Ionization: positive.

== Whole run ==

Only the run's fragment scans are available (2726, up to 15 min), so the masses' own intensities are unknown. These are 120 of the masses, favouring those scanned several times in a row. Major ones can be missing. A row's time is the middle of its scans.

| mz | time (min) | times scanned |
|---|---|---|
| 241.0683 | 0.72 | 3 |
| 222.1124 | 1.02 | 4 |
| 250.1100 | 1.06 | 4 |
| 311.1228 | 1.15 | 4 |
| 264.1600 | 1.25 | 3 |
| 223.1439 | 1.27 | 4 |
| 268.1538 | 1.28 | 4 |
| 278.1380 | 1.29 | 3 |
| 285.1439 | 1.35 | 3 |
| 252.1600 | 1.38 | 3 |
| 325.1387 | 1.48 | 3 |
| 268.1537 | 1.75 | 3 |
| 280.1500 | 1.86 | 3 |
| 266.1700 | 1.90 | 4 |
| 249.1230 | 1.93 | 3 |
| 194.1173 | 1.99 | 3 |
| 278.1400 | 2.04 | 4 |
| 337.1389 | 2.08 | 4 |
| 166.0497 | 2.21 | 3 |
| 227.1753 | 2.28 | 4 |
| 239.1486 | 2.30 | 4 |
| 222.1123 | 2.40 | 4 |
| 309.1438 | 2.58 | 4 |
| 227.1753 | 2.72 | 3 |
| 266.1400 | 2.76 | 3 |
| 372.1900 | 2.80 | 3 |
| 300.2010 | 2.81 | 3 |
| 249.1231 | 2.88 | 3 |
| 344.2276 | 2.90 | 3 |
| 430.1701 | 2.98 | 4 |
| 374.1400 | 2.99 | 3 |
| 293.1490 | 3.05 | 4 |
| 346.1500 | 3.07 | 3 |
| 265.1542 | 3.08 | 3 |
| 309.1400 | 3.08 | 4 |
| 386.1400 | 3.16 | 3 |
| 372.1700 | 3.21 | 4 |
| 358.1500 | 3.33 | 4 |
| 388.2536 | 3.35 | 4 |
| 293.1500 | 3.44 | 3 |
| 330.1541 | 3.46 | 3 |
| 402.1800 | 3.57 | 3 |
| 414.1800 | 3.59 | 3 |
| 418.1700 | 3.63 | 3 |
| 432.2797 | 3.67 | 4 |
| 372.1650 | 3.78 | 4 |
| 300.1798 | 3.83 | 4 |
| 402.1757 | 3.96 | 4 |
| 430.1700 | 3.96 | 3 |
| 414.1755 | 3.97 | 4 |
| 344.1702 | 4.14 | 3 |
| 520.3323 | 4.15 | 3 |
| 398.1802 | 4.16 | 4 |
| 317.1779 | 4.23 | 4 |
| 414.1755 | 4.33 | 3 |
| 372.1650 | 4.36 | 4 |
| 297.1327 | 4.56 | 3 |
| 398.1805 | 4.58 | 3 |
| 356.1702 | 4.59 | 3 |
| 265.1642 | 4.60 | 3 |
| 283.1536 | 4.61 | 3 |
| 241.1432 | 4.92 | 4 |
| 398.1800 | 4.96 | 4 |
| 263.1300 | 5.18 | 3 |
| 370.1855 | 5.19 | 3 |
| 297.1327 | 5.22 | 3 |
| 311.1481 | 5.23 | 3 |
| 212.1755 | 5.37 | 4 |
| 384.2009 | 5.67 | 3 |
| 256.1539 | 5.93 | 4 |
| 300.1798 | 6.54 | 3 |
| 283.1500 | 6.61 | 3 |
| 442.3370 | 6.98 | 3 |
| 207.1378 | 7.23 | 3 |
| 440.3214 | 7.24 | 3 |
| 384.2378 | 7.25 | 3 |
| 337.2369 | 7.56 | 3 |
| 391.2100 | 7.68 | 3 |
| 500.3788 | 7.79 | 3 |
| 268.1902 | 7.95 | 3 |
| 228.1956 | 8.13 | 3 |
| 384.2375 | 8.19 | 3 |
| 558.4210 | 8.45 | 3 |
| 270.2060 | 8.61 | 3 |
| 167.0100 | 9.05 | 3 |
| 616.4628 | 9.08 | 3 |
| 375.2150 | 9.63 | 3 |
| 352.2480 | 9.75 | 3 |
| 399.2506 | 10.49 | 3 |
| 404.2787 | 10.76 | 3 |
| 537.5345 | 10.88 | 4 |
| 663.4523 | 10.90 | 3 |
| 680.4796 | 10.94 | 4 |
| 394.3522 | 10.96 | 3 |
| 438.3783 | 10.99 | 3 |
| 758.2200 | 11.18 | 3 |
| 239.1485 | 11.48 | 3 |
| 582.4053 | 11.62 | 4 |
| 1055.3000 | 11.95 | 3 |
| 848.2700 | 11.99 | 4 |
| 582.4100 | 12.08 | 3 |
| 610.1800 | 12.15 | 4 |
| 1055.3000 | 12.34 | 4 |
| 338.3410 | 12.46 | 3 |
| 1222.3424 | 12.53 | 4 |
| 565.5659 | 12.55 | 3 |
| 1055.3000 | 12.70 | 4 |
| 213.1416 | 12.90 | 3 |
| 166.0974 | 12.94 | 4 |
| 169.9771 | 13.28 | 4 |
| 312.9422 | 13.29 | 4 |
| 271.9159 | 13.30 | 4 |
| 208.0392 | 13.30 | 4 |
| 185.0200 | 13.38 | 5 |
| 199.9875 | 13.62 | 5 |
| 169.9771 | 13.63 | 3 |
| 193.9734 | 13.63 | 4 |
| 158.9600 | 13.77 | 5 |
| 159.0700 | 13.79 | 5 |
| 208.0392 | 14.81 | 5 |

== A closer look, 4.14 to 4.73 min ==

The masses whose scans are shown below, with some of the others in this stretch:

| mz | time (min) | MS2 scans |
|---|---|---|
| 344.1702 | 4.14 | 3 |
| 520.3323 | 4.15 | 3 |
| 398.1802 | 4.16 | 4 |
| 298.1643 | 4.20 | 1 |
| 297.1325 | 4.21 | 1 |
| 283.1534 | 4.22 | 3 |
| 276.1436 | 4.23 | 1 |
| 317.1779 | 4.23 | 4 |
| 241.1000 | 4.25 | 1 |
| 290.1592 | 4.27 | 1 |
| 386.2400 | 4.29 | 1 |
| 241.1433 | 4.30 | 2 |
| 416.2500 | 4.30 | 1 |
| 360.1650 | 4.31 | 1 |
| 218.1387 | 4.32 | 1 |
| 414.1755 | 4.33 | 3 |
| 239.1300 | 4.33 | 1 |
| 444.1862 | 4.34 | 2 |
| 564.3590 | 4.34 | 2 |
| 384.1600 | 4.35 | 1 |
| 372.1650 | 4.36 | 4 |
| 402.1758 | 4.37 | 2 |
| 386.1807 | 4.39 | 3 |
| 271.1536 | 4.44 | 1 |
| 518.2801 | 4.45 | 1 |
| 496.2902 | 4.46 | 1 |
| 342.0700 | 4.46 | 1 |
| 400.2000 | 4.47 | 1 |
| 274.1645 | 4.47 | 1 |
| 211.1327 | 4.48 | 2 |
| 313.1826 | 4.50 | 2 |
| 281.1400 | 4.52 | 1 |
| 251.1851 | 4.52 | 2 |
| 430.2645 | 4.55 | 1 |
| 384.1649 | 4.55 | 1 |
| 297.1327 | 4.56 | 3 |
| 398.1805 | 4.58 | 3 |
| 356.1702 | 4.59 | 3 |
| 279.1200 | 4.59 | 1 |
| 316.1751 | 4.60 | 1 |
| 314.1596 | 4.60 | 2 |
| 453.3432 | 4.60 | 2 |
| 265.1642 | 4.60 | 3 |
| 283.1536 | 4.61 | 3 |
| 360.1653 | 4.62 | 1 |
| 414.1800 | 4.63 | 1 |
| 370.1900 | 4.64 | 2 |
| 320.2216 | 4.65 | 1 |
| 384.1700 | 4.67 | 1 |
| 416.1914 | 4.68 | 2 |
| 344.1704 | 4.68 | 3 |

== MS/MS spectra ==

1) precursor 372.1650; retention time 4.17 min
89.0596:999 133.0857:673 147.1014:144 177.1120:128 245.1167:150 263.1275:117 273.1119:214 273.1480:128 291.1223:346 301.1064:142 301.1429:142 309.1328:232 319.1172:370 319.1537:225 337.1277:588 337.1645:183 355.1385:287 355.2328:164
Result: Assigned ions: 337.1277 C17H21O7+, 319.1172 C17H19O6+, 291.1223 C16H19O5+, 89.0596 C4H9O2+. C17H26NO8+; most likely C17H22O8 as [M+NH4]+. No structure assigned. (p = 0.99)

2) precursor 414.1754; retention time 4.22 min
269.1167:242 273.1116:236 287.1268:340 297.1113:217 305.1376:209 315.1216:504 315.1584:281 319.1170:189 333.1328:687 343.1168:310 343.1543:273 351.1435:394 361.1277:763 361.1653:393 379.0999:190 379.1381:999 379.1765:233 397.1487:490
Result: Peaks explained: 379.1381 C19H23O8+, 361.1277 C19H21O7+, 333.1328 C18H21O6+. C19H28NO9+; most likely C19H24O9 as [M+NH4]+. No structure assigned. (p = 0.97)

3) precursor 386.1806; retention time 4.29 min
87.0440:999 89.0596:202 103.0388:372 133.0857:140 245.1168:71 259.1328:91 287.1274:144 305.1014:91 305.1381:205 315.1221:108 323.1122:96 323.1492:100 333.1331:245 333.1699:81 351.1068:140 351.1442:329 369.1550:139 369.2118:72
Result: Assigned product ions: 351.1442 C18H23O7+, 333.1331 C18H21O6+, 103.0388 C4H7O3+, 87.0440 C4H7O2+. C18H28NO8+; most likely C18H24O8 as [M+NH4]+. No structure assigned. (p = 0.95)

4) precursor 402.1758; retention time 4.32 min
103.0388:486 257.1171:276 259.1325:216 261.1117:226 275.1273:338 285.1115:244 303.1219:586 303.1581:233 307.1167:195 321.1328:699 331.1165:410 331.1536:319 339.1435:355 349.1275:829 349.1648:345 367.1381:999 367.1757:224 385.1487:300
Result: Peaks explained: 367.1381 C18H23O8+, 349.1275 C18H21O7+, 321.1328 C17H21O6+, 303.1219 C17H19O5+. C18H28NO9+; most likely C18H24O9 as [M+NH4]+. No structure assigned. (p = 0.95)

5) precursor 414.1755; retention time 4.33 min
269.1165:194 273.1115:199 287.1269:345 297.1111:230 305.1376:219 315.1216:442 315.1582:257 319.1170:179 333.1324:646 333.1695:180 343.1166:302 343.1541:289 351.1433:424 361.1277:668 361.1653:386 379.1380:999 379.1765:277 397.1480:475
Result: Peaks explained: 379.1380 C19H23O8+, 361.1277 C19H21O7+. C19H28NO9+; most likely C19H24O9 as [M+NH4]+. No structure assigned. (p = 0.98)

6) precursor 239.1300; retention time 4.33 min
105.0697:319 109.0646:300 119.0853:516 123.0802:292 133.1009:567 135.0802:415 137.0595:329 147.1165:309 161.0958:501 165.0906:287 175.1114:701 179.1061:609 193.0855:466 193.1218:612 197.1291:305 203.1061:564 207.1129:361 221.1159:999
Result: Fragments with one fitting formula: 147.1165 C11H15+, 119.0853 C9H11+, 105.0697 C8H9+.

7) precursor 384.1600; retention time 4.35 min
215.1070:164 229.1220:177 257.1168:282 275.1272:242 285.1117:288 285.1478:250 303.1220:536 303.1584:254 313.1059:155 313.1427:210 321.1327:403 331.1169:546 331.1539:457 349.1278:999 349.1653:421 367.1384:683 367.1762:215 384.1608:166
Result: Reads as calcium adduct ion (CaC13H32N2O6S+). (p = 0.72)

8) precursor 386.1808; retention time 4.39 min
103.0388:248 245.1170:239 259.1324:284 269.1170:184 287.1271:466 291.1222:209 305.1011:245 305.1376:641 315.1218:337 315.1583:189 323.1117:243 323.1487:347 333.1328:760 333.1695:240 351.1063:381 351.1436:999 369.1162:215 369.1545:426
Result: C18H28NO8+; most likely C18H24O8 as [M+NH4]+. No structure assigned. (p = 0.97)

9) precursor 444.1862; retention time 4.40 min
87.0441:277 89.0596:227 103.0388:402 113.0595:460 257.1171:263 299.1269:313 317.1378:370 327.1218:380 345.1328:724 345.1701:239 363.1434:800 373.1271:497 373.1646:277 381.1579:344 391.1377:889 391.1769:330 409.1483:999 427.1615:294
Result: C20H30NO10+; most likely C20H26O10 as [M+NH4]+. No structure assigned. (p = 0.95)

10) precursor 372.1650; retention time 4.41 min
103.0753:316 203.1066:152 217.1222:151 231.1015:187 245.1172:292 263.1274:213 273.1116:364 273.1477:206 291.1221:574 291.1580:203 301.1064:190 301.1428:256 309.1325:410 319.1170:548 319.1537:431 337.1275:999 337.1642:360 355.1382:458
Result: Fragments: 355.1382 C17H23O8+, 337.1275 C17H21O7+, 319.1170 C17H19O6+, 309.1325 C16H21O6+, 291.1221 C16H19O5+, 273.1116 C16H17O4+. C17H26NO8+; most likely C17H22O8 as [M+NH4]+. No structure assigned. (p = 0.95)

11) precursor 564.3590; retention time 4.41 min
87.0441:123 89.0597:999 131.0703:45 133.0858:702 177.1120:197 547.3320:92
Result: Fragment formulas: 177.1120 C8H17O4+, 89.0597 C4H9O2+, 87.0441 C4H7O2+. Putatively dodecaethylene glycol (C24H50O13, [M+NH4]+): C(COCCOCCOCCOCCOCCOCCOCCO)OCCOCCOCCOCCO Isomers are not excluded.

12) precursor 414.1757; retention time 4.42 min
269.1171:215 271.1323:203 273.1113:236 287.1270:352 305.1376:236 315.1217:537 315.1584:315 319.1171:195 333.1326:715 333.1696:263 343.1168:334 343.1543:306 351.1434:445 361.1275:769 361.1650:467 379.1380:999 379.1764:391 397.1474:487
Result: Fragment formulas: 379.1380 C19H23O8+, 361.1275 C19H21O7+, 333.1326 C18H21O6+. C19H28NO9+; most likely C19H24O9 as [M+NH4]+. No structure assigned. (p = 0.97)

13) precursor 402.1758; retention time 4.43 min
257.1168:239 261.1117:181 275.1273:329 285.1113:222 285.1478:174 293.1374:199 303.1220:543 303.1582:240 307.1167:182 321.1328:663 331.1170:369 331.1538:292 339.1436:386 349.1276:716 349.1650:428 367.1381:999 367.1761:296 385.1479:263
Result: Assigned ions: 367.1381 C18H23O8+, 349.1276 C18H21O7+, 339.1436 C17H23O7+, 331.1170 C18H19O6+, 321.1328 C17H21O6+, 303.1220 C17H19O5+. C18H28NO9+; most likely C18H24O9 as [M+NH4]+. No structure assigned. (p = 0.95)

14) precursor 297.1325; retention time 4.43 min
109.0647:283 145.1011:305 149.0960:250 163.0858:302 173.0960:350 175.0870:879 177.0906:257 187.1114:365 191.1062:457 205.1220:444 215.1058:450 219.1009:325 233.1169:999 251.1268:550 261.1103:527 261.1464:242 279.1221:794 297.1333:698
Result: Fragments: 279.1221 C15H19O5+, 251.1268 C14H19O4+, 233.1169 C14H17O3+, 215.1058 C14H15O2+, 205.1220 C13H17O2+, 191.1062 C12H15O2+. C15H21O6+; most likely C15H20O6 as [M+H]+. No structure assigned. (p = 0.96)

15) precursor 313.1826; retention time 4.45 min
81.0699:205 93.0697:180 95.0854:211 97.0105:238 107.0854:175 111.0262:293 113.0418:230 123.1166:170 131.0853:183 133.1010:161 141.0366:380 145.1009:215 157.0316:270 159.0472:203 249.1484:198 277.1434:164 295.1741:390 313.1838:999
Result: Ion formula probably C17H29O3S+. A better scan would help confirm this. (p = 0.81)

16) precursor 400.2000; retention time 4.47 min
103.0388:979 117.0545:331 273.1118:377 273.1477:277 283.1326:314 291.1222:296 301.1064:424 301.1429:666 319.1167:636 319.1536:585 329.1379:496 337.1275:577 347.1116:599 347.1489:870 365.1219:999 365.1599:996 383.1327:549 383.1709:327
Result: Fragments with one fitting formula: 117.0545 C5H9O3+, 103.0388 C4H7O3+.

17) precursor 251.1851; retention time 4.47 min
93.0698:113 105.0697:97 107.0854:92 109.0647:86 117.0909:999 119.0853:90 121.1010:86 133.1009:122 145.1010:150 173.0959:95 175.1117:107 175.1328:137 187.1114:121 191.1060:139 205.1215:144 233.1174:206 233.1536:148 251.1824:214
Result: Assigned product ions: 175.1328 C9H19O3+, 117.0909 C6H13O2+. C12H27O5+; most likely C12H26O5 as [M+H]+. No structure assigned. (p = 0.96)

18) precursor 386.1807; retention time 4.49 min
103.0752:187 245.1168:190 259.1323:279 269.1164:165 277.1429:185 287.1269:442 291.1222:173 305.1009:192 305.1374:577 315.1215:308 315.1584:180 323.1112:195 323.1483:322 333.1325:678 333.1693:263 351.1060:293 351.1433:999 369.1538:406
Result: Assigned product ions: 351.1433 C18H23O7+, 333.1325 C18H21O6+. C18H28NO8+; most likely C18H24O8 as [M+NH4]+. No structure assigned. (p = 0.97)

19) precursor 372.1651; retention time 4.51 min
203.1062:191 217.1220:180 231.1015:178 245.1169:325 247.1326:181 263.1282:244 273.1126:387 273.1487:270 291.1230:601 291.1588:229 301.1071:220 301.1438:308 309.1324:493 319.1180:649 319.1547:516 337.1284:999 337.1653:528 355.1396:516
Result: Fragments: 337.1284 C17H21O7+, 319.1180 C17H19O6+. C17H26NO8+; most likely C17H22O8 as [M+NH4]+. No structure assigned. (p = 0.95)

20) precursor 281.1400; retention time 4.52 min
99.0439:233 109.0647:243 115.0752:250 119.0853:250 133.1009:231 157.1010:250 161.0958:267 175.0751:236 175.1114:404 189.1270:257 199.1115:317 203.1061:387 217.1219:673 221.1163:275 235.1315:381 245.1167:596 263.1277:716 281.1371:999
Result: Fragments with one fitting formula: 157.1010 C12H13+, 119.0853 C9H11+, 115.0752 C6H11O2+, 109.0647 C7H9O+, 99.0439 C5H7O2+.

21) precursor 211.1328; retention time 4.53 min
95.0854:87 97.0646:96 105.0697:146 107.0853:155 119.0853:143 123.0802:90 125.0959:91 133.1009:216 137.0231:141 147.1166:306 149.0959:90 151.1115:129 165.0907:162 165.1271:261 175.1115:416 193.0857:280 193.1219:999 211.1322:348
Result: The ion is C12H19O3+. (p = 0.99)

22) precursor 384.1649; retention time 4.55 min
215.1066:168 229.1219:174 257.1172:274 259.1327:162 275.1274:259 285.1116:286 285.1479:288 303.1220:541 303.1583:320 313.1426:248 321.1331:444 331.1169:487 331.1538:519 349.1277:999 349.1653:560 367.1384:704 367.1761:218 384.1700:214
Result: Fragment formulas: 367.1384 C18H23O8+, 349.1277 C18H21O7+, 331.1169 C18H19O6+, 303.1220 C17H19O5+. C18H26NO8+; most likely C18H22O8 as [M+NH4]+. No structure assigned. (p = 0.96)

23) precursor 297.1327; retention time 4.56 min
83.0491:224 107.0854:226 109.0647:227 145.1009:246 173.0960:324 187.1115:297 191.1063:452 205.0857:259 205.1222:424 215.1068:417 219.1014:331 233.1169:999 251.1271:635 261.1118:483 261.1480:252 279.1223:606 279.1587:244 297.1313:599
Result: Peaks explained: 251.1271 C14H19O4+, 233.1169 C14H17O3+. The ion is C15H21O6+. (p = 1.00)

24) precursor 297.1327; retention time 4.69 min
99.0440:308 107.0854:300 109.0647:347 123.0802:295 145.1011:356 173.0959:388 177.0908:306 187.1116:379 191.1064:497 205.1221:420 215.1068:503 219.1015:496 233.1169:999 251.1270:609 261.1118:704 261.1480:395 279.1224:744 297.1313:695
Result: Fragment formulas: 279.1224 C15H19O5+, 233.1169 C14H17O3+. Level 3: related to the [M+H-H2O]+ ion of artemisinin, CC1CCC2C(C)C(=O)OC3OC4(C)CCC1C32OO4, with +O2 (+31.9898 Da). 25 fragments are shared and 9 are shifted. Ion formula C15H21O6+. The link is tentative.

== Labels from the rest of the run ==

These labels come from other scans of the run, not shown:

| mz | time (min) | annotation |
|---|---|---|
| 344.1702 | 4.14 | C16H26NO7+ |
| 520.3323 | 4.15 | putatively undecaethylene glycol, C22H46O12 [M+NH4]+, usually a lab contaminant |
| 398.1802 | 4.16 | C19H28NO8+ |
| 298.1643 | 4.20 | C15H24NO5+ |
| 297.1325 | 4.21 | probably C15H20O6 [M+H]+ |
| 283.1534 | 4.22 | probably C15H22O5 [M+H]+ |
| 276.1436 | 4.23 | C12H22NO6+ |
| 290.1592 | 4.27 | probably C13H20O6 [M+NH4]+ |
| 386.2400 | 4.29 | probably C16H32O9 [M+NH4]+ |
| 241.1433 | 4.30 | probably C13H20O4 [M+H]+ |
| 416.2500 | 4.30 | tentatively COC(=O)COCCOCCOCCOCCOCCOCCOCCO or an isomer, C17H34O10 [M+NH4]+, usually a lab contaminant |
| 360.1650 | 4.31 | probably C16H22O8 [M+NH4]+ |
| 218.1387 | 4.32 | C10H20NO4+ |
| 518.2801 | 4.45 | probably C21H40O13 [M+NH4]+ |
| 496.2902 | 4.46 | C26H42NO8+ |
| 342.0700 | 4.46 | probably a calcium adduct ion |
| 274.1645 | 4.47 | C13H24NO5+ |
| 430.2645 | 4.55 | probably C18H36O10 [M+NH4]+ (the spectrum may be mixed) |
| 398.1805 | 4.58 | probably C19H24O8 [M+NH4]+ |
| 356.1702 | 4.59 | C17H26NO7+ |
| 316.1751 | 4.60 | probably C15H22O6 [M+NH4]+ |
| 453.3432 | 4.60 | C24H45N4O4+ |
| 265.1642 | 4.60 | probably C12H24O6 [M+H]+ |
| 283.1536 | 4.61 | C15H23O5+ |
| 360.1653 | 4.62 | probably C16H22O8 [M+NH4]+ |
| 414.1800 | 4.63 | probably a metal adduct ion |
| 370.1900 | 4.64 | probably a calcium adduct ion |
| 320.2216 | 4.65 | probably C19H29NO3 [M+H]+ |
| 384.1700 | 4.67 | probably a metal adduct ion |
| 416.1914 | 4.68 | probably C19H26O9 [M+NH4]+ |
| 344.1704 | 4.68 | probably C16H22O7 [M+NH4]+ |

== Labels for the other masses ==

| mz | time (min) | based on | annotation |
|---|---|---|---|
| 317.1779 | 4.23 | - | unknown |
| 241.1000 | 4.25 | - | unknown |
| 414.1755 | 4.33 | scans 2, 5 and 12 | probably C19H24O9 [M+NH4]+ |
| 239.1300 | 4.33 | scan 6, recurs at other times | unknown (perhaps background, or a peak's tail) |
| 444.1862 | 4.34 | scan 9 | probably C20H26O10 [M+NH4]+ |
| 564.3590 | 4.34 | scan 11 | putatively dodecaethylene glycol, C24H50O13 [M+NH4]+, usually a lab contaminant |
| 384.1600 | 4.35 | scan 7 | probably a calcium adduct ion |
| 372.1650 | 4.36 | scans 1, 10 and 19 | probably C17H22O8 [M+NH4]+ |
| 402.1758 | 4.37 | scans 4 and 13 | probably C18H24O9 [M+NH4]+ |
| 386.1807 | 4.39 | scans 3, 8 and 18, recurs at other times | probably C18H24O8 [M+NH4]+ (perhaps background, or a peak's tail) |
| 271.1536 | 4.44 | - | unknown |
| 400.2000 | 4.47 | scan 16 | unknown |
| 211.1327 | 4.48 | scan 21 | C12H19O3+ |
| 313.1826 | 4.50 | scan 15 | tentatively C17H29O3S+ |
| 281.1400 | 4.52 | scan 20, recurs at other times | unknown (perhaps background, or a peak's tail) |
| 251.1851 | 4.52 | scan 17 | probably C12H26O5 [M+H]+ |
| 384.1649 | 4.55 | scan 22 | probably C18H22O8 [M+NH4]+ |
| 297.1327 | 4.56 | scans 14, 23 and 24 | probably C15H20O6 [M+H]+ |
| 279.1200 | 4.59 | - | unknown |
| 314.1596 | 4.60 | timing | probably [M+NH4]+ of the molecule that gives 297.1327 (C15H20O6) |

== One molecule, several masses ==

- At 4.56 min, 2 masses probably come from one molecule, C15H20O6: 297.1327 [M+H]+ and 314.1596 [M+NH4]+.